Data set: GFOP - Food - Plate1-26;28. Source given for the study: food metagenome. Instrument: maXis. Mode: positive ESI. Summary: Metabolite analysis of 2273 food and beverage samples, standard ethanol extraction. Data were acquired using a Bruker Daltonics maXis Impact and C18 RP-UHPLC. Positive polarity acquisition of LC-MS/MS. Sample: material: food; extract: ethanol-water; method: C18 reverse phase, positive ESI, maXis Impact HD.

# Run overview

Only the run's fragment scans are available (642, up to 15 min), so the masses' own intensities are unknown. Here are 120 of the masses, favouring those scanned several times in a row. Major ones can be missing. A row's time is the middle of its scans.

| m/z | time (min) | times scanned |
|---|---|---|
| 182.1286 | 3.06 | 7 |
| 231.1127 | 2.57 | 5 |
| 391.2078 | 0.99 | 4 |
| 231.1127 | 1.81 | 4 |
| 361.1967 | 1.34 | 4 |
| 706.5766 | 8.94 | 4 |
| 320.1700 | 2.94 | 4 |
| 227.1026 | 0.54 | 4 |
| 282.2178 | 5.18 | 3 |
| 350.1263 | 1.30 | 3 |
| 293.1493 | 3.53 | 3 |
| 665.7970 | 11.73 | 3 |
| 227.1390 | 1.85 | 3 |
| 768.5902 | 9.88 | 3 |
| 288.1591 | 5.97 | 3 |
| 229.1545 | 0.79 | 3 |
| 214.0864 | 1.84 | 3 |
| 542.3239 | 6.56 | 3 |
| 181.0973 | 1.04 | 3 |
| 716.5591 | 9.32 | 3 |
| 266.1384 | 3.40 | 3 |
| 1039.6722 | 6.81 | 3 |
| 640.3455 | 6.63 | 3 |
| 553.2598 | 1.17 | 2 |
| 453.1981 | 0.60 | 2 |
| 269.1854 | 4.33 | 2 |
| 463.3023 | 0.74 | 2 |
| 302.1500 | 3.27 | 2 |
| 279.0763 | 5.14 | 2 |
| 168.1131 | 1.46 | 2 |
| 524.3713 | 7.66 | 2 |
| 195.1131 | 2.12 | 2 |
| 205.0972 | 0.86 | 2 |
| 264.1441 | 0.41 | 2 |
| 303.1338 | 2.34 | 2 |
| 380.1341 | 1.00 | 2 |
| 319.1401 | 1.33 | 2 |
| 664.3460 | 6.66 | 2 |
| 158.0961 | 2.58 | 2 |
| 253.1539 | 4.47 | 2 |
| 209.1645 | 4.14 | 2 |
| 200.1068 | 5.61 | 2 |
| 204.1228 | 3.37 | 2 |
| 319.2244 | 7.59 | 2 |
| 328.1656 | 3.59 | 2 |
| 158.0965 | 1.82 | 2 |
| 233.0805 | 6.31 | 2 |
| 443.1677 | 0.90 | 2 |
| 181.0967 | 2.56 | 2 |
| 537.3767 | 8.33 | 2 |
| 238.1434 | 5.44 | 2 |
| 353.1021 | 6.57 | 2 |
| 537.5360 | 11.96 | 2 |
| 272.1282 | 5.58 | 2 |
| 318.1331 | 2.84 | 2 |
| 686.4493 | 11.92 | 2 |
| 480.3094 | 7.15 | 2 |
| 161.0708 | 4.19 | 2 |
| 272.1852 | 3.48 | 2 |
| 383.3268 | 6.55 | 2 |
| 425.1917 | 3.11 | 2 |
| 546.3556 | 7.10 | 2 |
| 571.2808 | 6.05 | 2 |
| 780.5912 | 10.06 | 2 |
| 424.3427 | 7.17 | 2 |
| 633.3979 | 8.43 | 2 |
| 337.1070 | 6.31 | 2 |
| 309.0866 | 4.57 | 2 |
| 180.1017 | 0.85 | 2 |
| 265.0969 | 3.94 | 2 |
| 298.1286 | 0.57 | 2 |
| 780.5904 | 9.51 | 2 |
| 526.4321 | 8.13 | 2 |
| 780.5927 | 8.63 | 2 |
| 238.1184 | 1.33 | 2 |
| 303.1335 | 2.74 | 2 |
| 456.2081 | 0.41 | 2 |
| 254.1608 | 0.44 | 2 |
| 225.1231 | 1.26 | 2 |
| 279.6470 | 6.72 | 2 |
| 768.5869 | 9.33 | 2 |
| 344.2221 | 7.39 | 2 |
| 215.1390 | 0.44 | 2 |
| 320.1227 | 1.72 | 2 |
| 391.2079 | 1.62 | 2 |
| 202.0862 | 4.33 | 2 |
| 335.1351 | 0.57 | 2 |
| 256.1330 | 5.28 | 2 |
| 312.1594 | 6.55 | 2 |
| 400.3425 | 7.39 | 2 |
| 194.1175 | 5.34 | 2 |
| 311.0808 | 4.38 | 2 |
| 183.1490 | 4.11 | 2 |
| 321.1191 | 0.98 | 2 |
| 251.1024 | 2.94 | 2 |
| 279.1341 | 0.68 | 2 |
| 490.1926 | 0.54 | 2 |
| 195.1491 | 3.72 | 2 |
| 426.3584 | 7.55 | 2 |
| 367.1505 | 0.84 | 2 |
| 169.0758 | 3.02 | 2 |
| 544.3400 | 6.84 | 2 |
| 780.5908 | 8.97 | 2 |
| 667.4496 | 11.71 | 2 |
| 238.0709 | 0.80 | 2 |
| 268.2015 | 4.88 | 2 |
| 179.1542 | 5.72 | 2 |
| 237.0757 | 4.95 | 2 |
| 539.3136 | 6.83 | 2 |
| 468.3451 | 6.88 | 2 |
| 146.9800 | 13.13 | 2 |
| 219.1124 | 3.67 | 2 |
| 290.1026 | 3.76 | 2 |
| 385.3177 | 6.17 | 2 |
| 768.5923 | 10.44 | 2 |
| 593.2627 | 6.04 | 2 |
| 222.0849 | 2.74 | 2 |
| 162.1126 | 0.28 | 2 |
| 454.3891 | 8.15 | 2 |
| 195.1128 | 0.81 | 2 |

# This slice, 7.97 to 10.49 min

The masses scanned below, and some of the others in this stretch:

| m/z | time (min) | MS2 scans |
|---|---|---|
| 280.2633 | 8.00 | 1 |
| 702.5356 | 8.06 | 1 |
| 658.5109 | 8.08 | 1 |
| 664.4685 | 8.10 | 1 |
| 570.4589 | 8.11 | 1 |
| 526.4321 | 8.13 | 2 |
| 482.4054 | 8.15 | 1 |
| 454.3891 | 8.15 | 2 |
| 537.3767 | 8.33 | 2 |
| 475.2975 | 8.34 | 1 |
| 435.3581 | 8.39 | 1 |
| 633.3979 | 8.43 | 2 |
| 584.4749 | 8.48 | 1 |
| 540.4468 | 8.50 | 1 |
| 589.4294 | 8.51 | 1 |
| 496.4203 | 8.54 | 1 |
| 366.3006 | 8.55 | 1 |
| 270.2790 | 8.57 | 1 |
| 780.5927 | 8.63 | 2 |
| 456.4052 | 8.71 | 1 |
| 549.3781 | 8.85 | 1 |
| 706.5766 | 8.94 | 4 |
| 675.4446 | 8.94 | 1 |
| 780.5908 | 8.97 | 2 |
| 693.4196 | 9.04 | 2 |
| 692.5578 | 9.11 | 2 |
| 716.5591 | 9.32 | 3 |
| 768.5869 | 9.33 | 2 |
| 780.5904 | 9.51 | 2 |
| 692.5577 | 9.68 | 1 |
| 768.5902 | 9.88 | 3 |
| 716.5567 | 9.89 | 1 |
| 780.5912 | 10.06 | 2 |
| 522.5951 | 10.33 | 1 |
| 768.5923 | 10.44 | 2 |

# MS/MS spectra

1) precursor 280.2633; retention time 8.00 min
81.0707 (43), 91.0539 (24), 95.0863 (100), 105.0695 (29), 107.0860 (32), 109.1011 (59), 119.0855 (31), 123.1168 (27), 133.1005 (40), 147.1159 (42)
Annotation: Ion formula C18H34NO+; adduct and structure open. Confidence 1.00.
Annotated peaks:
  81.0707 = C6H9+
  91.0539 = C7H7+
  95.0863 = C7H11+
  105.0695 = C8H9+
  107.0860 = C8H11+
  109.1011 = C8H13+
  119.0855 = C9H11+
  123.1168 = C9H15+
  133.1005 = C10H13+

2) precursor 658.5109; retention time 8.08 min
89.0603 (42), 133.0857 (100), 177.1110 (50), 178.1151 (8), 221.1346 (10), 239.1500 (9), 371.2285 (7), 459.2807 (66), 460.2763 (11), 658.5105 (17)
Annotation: C33H72NO11+; most likely C33H68O11 as [M+NH4]+. No structure assigned. Confidence 0.91.
Possible structures for C33H68O11 [M+NH4]+ (probability):
  CCCCCCCCCCCC(C)OCCOCCOCCOCCOCCOCCOCCOCCOCCOCCO 0.13
  C13-Alcohol-10-ethoxylate, CCCCCCCCCCCCCOCCOCCOCCOCCOCCOCCOCCOCCOCCOCCO 0.11
  not listed 0.76
Annotated peaks:
  89.0603 = C4H9O2+
  133.0857 = C6H13O3+
  239.1500 = C10H23O6+
  371.2285 = C16H35O9+
  459.2807 = C20H43O11+
  460.2763 = C19H42NO11+
  658.5105 = C33H72NO11+ (precursor)

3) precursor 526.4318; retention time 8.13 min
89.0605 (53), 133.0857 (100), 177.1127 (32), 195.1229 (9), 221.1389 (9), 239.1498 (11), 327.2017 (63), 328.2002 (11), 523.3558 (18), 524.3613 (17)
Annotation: C27H60NO8+; most likely C27H56O8 as [M+NH4]+. No structure assigned. Confidence 0.96.
Possible structures for C27H56O8 [M+NH4]+ (probability):
  CCCCCCCCCCCCCOCCOCCOCCOCCOCCOCCOCCO 0.19
  CCCCCCCCCCCC(C)OCCOCCOCCOCCOCCOCCOCCO (in silico) 0.10
  not listed 0.71
Annotated peaks:
  195.1229 = C8H19O5+
  239.1498 = C10H23O6+
  327.2017 = C14H31O8+

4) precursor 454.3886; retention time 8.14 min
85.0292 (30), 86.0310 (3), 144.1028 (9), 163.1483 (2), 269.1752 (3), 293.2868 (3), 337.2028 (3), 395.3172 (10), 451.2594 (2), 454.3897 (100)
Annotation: Fragments are those of a acylcarnitine. Mass fits CAR 20:1, C27H51NO4, as [M+H]+. Double-bond position and branching are not determined.
Annotated peaks:
  85.0292 = C4H5O2+
  144.1028 = C7H14NO2+
  163.1483 = C12H19+
  269.1752 = C15H25O4+
  395.3172 = C24H43O4+ loss of C3H9N
  454.3897 = C27H52NO4+ (precursor)

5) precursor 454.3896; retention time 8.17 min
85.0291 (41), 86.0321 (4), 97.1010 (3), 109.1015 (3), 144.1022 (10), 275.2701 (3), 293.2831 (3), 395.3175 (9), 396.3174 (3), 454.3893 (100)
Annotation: Level 3: CAR 20:1 | C27H51NO4 | [M+H]+. Double-bond position and branching are not determined.
Annotated peaks:
  85.0291 = C4H5O2+
  97.1010 = C7H13+
  109.1015 = C8H13+
  144.1022 = C7H14NO2+
  293.2831 = C20H37O+
  454.3893 = C27H52NO4+ (precursor)

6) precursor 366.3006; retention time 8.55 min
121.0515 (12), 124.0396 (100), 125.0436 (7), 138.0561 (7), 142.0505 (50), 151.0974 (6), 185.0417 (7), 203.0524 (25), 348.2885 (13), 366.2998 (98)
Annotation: C22H40NO3+; most likely C22H39NO3 as [M+H]+. No structure assigned. Confidence 0.90.
Annotated peaks:
  121.0515 = C7H7NO+•
  124.0396 = C6H6NO2+
  142.0505 = C6H8NO3+
  348.2885 = C22H38NO2+ loss of H2O
  366.2998 = C22H40NO3+ (precursor)

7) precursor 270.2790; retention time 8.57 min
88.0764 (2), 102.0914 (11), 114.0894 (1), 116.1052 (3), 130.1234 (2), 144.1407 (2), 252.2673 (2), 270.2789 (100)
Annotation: C17H36NO+; most likely C17H35NO as [M+H]+. No structure assigned. Confidence 0.97. Class: Fatty Acyls.
Annotated peaks:
  88.0764 = C4H10NO+
  102.0914 = C5H12NO+
  130.1234 = C7H16NO+
  270.2789 = C17H36NO+ (precursor)

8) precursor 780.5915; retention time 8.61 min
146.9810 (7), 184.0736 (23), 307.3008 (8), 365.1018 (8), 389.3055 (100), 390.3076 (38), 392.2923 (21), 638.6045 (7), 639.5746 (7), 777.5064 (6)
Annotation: Ion formula C45H83NO7P+; adduct and structure open. Confidence 0.99. Class: Glycerophospholipids.
Annotated peaks:
  184.0736 = C5H15NO4P+
  307.3008 = C21H39O+
  389.3055 = C25H41O3+
  392.2923 = C20H43NO4P+

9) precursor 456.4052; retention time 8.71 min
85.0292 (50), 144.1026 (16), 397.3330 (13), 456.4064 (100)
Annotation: Ion formula C27H54NO4+; adduct and structure open. Confidence 1.00. Class: Fatty Acyls.
Annotated peaks:
  85.0292 = C4H5O2+
  144.1026 = C7H14NO2+
  397.3330 = C24H45O4+ loss of C3H9N
  456.4064 = C27H54NO4+ (precursor)

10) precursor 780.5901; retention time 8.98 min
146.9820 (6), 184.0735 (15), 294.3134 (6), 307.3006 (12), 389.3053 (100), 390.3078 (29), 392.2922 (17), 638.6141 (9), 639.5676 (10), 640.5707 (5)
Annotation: Ion formula C45H83NO7P+; adduct and structure open. Confidence 0.99. Class: Glycerophospholipids.
Annotated peaks:
  184.0735 = C5H15NO4P+
  307.3006 = C21H39O+
  389.3053 = C25H41O3+
  392.2922 = C20H43NO4P+

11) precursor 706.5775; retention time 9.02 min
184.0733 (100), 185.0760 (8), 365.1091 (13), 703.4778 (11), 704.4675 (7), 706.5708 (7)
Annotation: ether phosphatidylcholine; PC O-31:0; C39H80NO7P; [M+H]+. Only the total of carbons and double bonds is known.
Annotated peaks:
  184.0733 = C5H15NO4P+
  706.5708 = C39H81NO7P+ (precursor)

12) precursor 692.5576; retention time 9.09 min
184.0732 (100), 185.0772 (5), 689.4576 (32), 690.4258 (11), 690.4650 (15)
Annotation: Level 3: PC O-30:0 | C38H78NO7P | [M+H]+. Only the total of carbons and double bonds is known.
Annotated peaks:
  184.0732 = C5H15NO4P+

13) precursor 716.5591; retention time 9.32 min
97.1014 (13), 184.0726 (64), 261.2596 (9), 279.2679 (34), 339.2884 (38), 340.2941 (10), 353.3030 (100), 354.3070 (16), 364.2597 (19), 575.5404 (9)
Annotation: Ion formula C40H79NO7P+; adduct and structure open. Confidence 1.00.
Annotated peaks:
  97.1014 = C7H13+
  184.0726 = C5H15NO4P+
  279.2679 = C19H35O+
  339.2884 = C21H39O3+
  364.2597 = C22H36O4+•
  575.5404 = C38H71O3+

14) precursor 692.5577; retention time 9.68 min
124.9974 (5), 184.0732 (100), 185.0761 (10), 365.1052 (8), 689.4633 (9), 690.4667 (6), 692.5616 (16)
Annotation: Level 3: PC O-30:0 | C38H78NO7P | [M+H]+. Only the total of carbons and double bonds is known.
Annotated peaks:
  184.0732 = C5H15NO4P+
  692.5616 = C38H79NO7P+ (precursor)

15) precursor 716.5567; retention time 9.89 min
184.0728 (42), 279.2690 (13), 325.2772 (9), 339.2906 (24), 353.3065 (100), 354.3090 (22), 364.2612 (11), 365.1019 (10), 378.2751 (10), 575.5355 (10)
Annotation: Ion formula C40H79NO7P+; adduct and structure open. Confidence 1.00.
Annotated peaks:
  184.0728 = C5H15NO4P+
  279.2690 = C19H35O+
  339.2906 = C21H39O3+
  353.3065 = C22H41O3+
  364.2612 = C18H39NO4P+
  378.2751 = C23H38O4+•

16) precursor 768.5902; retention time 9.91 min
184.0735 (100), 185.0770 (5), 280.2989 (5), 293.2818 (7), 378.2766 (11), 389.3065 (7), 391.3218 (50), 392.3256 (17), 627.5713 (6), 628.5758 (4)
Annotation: Ion formula C44H83NO7P+; adduct and structure open. Confidence 0.94. Class: Glycerophospholipids.
Annotated peaks:
  184.0735 = C5H15NO4P+
  280.2989 = C19H38N+
  378.2766 = C19H41NO4P+
  389.3065 = C25H41O3+
  391.3218 = C25H43O3+
  627.5713 = C42H75O3+

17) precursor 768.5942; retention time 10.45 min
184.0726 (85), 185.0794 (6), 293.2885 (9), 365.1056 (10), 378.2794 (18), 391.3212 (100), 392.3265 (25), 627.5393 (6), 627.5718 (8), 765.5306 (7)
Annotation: Ion formula C44H83NO7P+; adduct and structure open. Confidence 0.94.
Annotated peaks:
  184.0726 = C5H15NO4P+
  378.2794 = C26H36NO+
  391.3212 = C25H43O3+
  627.5718 = C42H75O3+

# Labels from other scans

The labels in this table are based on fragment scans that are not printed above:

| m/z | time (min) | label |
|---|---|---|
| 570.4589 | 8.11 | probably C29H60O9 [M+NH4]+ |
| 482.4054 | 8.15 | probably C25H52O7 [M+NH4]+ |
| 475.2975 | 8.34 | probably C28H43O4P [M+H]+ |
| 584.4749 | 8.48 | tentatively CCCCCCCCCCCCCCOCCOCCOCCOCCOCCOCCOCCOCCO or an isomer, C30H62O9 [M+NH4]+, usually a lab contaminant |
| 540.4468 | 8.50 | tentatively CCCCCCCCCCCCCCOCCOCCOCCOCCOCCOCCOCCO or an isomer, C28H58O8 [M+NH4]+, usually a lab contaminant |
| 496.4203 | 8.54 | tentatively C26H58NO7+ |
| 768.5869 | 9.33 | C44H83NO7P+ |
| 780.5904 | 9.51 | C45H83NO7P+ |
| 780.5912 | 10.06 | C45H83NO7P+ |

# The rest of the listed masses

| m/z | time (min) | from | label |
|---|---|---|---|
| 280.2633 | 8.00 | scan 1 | C18H34NO+ |
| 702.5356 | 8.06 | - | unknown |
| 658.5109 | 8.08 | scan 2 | probably C33H68O11 [M+NH4]+ |
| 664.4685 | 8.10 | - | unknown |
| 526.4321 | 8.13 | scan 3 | probably C27H56O8 [M+NH4]+ |
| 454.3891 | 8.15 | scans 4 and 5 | CAR 20:1, C27H51NO4 [M+H]+ |
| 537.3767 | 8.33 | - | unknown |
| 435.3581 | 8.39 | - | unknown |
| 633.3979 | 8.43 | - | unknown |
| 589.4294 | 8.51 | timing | probably [M+Na]+ of the molecule that gives 584.4749 (tentatively CCCCCCCCCCCCCCOCCOCCOCCOCCOCCOCCOCCOCCO or an isomer), usually a lab contaminant |
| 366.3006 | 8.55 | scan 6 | probably C22H39NO3 [M+H]+ |
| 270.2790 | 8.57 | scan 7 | probably C17H35NO [M+H]+ |
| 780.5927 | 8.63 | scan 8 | C45H83NO7P+ |
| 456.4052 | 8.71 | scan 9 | C27H54NO4+ |
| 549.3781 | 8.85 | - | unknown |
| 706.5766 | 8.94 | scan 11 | PC O-31:0, C39H80NO7P [M+H]+ |
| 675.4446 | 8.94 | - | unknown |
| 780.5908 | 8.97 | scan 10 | C45H83NO7P+ |
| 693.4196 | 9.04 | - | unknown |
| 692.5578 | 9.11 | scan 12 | PC O-30:0, C38H78NO7P [M+H]+ |
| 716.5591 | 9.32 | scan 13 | C40H79NO7P+ |
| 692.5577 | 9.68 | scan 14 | PC O-30:0, C38H78NO7P [M+H]+ |
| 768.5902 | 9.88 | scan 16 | C44H83NO7P+ |
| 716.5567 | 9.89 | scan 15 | C40H79NO7P+ |
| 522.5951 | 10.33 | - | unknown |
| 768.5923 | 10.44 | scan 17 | C44H83NO7P+ |

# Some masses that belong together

- At 8.48 min, 2 masses probably come from one molecule, tentatively CCCCCCCCCCCCCCOCCOCCOCCOCCOCCOCCOCCOCCO or an isomer (C30H62O9), usually a lab contaminant: 584.4749 [M+NH4]+ and 589.4294 [M+Na]+.